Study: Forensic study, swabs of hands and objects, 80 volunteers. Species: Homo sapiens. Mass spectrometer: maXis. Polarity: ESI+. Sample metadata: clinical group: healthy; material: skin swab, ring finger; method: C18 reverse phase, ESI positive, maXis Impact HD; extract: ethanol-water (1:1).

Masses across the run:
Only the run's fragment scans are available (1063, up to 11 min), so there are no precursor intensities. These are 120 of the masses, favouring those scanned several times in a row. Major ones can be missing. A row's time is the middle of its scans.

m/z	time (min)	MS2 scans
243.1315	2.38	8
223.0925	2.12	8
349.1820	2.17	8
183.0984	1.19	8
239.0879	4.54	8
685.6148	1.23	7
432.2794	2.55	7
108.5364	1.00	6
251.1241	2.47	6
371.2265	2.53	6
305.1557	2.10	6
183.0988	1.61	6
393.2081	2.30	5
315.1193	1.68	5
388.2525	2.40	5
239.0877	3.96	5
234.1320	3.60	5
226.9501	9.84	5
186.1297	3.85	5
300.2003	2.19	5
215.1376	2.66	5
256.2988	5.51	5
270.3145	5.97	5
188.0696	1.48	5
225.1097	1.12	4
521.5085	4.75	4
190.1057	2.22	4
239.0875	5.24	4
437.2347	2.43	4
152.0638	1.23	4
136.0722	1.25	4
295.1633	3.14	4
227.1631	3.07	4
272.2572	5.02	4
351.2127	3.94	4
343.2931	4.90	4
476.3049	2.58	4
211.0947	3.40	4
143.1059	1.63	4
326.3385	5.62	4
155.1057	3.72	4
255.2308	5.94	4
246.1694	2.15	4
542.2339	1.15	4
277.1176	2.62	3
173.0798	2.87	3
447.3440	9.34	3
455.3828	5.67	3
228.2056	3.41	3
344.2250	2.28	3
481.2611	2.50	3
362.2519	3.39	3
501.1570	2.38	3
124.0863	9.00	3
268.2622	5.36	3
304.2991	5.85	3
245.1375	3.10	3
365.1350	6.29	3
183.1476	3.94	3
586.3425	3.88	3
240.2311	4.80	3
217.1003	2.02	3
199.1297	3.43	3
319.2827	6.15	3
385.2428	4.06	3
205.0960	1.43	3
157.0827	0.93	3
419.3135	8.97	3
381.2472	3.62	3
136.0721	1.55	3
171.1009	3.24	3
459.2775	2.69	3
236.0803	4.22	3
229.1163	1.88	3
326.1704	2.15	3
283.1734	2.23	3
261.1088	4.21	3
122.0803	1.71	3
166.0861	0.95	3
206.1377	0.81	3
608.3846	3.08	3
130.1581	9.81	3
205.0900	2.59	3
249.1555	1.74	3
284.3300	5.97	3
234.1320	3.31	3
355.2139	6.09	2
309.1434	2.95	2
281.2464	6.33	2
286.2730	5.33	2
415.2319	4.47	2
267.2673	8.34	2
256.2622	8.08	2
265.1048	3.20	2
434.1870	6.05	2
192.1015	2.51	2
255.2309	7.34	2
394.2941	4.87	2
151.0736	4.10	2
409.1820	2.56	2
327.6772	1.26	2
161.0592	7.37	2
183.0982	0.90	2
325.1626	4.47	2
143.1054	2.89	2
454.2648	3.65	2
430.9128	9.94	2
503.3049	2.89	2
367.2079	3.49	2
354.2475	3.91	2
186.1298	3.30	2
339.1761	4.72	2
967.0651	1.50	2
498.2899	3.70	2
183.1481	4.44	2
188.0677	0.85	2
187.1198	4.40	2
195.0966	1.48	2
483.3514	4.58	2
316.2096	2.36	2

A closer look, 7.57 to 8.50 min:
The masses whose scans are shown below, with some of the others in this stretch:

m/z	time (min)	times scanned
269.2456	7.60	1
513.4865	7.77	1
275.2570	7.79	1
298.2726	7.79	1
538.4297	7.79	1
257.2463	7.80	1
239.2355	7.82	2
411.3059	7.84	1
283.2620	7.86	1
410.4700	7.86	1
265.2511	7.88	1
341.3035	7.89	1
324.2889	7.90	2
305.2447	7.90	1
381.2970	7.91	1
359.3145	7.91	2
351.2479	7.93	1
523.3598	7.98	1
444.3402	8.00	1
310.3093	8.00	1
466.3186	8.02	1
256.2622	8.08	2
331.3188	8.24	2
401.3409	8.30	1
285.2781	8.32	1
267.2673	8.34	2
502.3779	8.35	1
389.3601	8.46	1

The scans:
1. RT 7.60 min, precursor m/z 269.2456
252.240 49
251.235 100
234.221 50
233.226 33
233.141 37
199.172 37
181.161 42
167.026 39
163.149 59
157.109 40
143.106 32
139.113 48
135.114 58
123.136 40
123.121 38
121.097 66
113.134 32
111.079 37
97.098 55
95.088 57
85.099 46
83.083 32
Losses from the precursor: H2O to 251.235, 2 H2O to 233.226.

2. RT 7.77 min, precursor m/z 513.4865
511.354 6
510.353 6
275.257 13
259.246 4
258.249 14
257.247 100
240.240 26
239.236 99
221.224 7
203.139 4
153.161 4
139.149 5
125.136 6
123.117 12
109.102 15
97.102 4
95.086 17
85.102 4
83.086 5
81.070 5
Composition C32H65O4+; not identified further. Confidence 1.00. Class: Fatty Acyls.
Peak formulas, by exact mass: 81.070: C6H9+; 83.086: C6H11+; 85.102: C6H13+; 95.086: C7H11+; 109.102: C8H13+; 123.117: C9H15+; 221.224: C16H29+; 239.236: C16H31O+; 257.247: C16H33O2+; 275.257: C16H35O3+

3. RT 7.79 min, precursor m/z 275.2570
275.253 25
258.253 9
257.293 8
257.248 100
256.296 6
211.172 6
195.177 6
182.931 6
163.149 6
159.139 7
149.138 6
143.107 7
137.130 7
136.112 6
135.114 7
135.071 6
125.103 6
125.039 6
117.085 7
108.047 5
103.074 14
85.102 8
Ion formula probably C16H35O3+. May be an in-source fragment. Confidence 0.83.
Peak formulas, by exact mass: 85.102: C6H13+; 103.074: C5H11O2+; 143.107: C8H15O2+; 257.248: C16H33O2+

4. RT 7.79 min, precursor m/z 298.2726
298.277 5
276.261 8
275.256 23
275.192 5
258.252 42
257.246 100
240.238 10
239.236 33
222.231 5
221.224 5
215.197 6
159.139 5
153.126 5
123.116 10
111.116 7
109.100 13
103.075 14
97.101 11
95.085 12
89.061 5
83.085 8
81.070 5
Composition C18H36NO2+; not identified further. Confidence 0.95.
Peak formulas, by exact mass: 81.070: C6H9+; 83.085: C6H11+; 95.085: C7H11+; 97.101: C7H13+; 103.075: C5H11O2+; 109.100: C8H13+; 111.116: C8H15+; 123.116: C9H15+; 153.126: C10H17O+; 221.224: C16H29+; 239.236: C16H31O+; 257.246: C16H33O2+

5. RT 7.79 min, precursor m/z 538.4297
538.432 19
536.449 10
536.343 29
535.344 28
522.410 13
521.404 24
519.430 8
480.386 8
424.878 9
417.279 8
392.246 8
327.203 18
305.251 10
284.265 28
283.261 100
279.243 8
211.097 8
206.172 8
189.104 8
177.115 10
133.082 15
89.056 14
Ion formula probably C28H60NO8+. Confidence 0.64.
Peak formulas, by exact mass: 211.097: C11H15O4+; 283.261: C18H35O2+; 480.386: C25H54NO7+; 521.404: C28H57O8+; 538.432: C28H60NO8+ (precursor)

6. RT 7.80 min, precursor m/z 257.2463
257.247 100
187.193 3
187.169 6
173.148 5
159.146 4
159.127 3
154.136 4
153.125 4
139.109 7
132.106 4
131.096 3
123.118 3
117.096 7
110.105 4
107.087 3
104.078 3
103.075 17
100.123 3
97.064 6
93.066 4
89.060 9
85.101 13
Composition C16H33O2+; not identified further. May be an in-source fragment.

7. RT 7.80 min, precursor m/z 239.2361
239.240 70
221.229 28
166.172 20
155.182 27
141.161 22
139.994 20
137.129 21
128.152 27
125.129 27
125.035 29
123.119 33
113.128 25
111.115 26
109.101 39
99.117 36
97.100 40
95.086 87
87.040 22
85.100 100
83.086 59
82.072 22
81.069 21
Ranked ion formulas (unconfirmed): C16H31O+, score 0.88. Assuming C16H31O+: assigned ions: 109.101 C8H13+, 99.117 C7H15+, 97.100 C7H13+, 95.086 C7H11+, 85.100 C6H13+, 83.086 C6H11+, 81.069 C6H9+.

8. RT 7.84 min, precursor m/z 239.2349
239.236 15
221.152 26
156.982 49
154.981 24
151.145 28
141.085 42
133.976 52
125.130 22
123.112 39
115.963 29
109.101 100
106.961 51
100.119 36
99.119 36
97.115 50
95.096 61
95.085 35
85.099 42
Composition C16H31O+; not identified further. A better scan would help confirm this. Much of the strong signal is not assigned to this ion.

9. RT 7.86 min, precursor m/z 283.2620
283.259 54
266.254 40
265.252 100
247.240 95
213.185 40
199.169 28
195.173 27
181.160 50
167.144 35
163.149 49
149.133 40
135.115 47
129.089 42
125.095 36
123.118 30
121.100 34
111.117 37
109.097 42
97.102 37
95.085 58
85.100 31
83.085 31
Ranked ion formulas (unconfirmed): C18H35O2+, score 0.93. Top candidate: [M+H]+ of C18H34O2. Assuming C18H35O2+: assigned product ions: 265.252 C18H33O+, 247.240 C18H31+, 213.185 C13H25O2+, 199.169 C12H23O2+, 195.173 C13H23O+, 149.133 C11H17+, 125.095 C8H13O+, 123.118 C9H15+, 121.100 C9H13+, 111.117 C8H15+, 97.102 C7H13+, 95.085 C7H11+, 85.100 C6H13+, 83.085 C6H11+. Losses from the precursor: H2O to 265.252, 2 H2O to 247.240.

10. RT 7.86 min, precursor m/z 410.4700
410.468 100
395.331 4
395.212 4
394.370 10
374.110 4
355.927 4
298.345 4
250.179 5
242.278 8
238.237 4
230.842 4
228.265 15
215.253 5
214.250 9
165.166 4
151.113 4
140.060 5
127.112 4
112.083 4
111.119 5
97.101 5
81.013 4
Ion formula probably C28H60N+.

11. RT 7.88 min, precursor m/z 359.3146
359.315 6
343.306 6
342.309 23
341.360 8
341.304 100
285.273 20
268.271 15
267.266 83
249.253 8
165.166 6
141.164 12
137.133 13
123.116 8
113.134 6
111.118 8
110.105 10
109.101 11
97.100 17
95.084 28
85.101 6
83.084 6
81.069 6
Likely the lipid MG 18:0 (C21H42O4, [M+H]+). Confidence 0.75.
Peak formulas, by exact mass: 81.069: C6H9+; 83.084: C6H11+; 85.101: C6H13+; 95.084: C7H11+; 97.100: C7H13+; 109.101: C8H13+; 123.116: C9H15+; 137.133: C10H17+; 141.164: C10H21+; 267.266: C18H35O+; 341.304: C21H41O3+; 359.315: C21H43O4+ (precursor)

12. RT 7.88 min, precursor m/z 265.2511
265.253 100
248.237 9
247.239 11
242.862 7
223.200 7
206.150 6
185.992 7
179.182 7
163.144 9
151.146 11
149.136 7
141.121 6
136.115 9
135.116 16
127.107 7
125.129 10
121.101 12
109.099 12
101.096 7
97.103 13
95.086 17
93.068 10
Composition C18H33O+; not identified further.

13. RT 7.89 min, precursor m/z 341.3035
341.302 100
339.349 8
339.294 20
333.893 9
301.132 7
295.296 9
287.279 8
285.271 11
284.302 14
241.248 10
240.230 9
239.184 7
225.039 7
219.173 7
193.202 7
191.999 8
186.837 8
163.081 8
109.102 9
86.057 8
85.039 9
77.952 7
Ion formula probably C21H41O3+. A better scan would help confirm this.

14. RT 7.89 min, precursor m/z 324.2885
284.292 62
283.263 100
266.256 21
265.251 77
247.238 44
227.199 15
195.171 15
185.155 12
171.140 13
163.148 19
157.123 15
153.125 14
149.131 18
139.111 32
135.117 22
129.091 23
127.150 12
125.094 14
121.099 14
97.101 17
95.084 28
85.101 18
Composition C20H38NO2+; not identified further. A better scan would help confirm this. Confidence 0.92.
Peak formulas, by exact mass: 85.101: C6H13+; 95.084: C7H11+; 97.101: C7H13+; 129.091: C7H13O2+; 135.117: C10H15+; 139.111: C9H15O+; 149.131: C11H17+; 163.148: C12H19+; 227.199: C14H27O2+; 265.251: C18H33O+; 283.263: C18H35O2+

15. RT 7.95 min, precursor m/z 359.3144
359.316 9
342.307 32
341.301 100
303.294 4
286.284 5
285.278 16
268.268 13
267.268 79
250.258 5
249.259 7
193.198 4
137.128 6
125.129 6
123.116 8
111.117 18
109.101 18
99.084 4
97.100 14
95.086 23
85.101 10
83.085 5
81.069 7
Likely the lipid MG 18:0 (C21H42O4, [M+H]+). Confidence 0.76.
Peak formulas, by exact mass: 81.069: C6H9+; 83.085: C6H11+; 85.101: C6H13+; 95.086: C7H11+; 97.100: C7H13+; 109.101: C8H13+; 111.117: C8H15+; 123.116: C9H15+; 267.268: C18H35O+; 285.278: C18H37O2+; 359.316: C21H43O4+ (precursor)

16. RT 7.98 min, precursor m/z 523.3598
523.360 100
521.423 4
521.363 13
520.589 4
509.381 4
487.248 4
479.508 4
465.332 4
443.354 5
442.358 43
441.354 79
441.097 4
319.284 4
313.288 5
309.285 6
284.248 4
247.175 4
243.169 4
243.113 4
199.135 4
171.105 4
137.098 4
Ion formula probably C28H52NaO7+.
Peak formulas, by exact mass: 319.284: C18H39O4+; 523.360: C28H52NaO7+ (precursor)

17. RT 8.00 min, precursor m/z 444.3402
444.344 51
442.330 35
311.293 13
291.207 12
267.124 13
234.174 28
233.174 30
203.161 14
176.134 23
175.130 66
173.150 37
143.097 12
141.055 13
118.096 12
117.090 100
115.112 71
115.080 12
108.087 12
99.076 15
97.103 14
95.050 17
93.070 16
By mass alone: 141.055 C7H9O3+, 118.096 C4H12N3O+, 115.112 C7H15O+, 95.050 C6H7O+, 93.070 C7H9+.

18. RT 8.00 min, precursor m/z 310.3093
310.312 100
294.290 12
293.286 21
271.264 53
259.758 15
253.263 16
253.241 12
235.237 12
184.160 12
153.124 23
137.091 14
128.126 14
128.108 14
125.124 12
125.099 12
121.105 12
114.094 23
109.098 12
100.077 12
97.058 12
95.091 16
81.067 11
Ion formula probably C20H40NO+. Much of the strong signal is not assigned to this ion.

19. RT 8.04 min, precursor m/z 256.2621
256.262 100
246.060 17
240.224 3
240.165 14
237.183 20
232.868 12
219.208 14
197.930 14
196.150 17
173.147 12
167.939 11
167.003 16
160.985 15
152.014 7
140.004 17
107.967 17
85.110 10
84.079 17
Ion formula probably C16H34NO+. A better scan would help confirm this. Much of the strong signal is not assigned to this ion.

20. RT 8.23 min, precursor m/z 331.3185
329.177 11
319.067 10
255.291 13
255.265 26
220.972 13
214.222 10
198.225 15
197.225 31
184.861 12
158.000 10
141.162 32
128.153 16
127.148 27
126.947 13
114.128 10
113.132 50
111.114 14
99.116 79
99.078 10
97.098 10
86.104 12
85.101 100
By mass alone: 127.148 C9H19+, 114.128 C7H16N+, 113.132 C8H17+, 99.116 C7H15+, 85.101 C6H13+.

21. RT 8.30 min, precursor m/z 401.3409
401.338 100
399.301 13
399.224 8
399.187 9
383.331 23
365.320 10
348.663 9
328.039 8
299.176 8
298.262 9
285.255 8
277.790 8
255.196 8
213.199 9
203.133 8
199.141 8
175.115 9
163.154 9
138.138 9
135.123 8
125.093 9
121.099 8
Composition C27H45O2+; not identified further.

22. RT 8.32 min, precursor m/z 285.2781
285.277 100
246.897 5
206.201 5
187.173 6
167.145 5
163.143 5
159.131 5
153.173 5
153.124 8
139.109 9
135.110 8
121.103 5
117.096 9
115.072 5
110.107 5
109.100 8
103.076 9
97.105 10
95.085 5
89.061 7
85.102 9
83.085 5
Composition C18H37O2+; not identified further.

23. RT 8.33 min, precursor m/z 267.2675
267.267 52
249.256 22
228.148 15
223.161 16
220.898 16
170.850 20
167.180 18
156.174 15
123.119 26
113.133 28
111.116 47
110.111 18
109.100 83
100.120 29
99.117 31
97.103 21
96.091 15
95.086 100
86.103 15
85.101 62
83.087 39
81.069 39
Composition C18H35O+; not identified further.

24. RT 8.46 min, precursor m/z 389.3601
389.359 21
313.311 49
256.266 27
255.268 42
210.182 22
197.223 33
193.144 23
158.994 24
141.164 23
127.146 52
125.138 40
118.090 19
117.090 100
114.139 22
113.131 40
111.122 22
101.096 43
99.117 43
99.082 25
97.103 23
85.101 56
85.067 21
By mass alone: 141.164 C10H21+, 99.117 C7H15+, 85.101 C6H13+.

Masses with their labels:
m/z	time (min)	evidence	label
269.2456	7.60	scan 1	no label
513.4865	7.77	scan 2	C32H65O4+
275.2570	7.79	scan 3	tentatively C16H35O3+
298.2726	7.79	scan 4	C18H36NO2+
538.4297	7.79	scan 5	tentatively C28H60NO8+
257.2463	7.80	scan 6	probably C16H33O2+
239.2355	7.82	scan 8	probably C16H31O+ (the spectrum may be mixed)
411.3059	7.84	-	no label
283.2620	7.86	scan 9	no label
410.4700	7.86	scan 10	tentatively C28H60N+
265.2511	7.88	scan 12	probably C18H33O+
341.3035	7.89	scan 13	tentatively C21H41O3+
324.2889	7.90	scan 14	probably C20H38NO2+
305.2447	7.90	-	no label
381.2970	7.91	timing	probably [M+Na]+ of the molecule that gives 359.3145 (likely MG 18:0)
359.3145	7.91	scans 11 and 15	likely MG 18:0, C21H42O4 [M+H]+
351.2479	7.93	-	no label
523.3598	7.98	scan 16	tentatively C28H52NaO7+
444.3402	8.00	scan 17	no label
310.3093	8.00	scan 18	tentatively C20H40NO+ (the spectrum may be mixed)
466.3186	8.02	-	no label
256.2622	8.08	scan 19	tentatively C16H34NO+ (the spectrum may be mixed)
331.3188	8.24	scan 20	no label
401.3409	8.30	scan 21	probably C27H45O2+
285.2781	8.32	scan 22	probably C18H37O2+
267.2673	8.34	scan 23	probably C18H35O+
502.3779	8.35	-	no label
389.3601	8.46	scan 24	no label

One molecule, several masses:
- At 7.91 min, 2 masses probably come from one molecule, likely MG 18:0 (C21H42O4): 359.3145 [M+H]+ and 381.2970 [M+Na]+.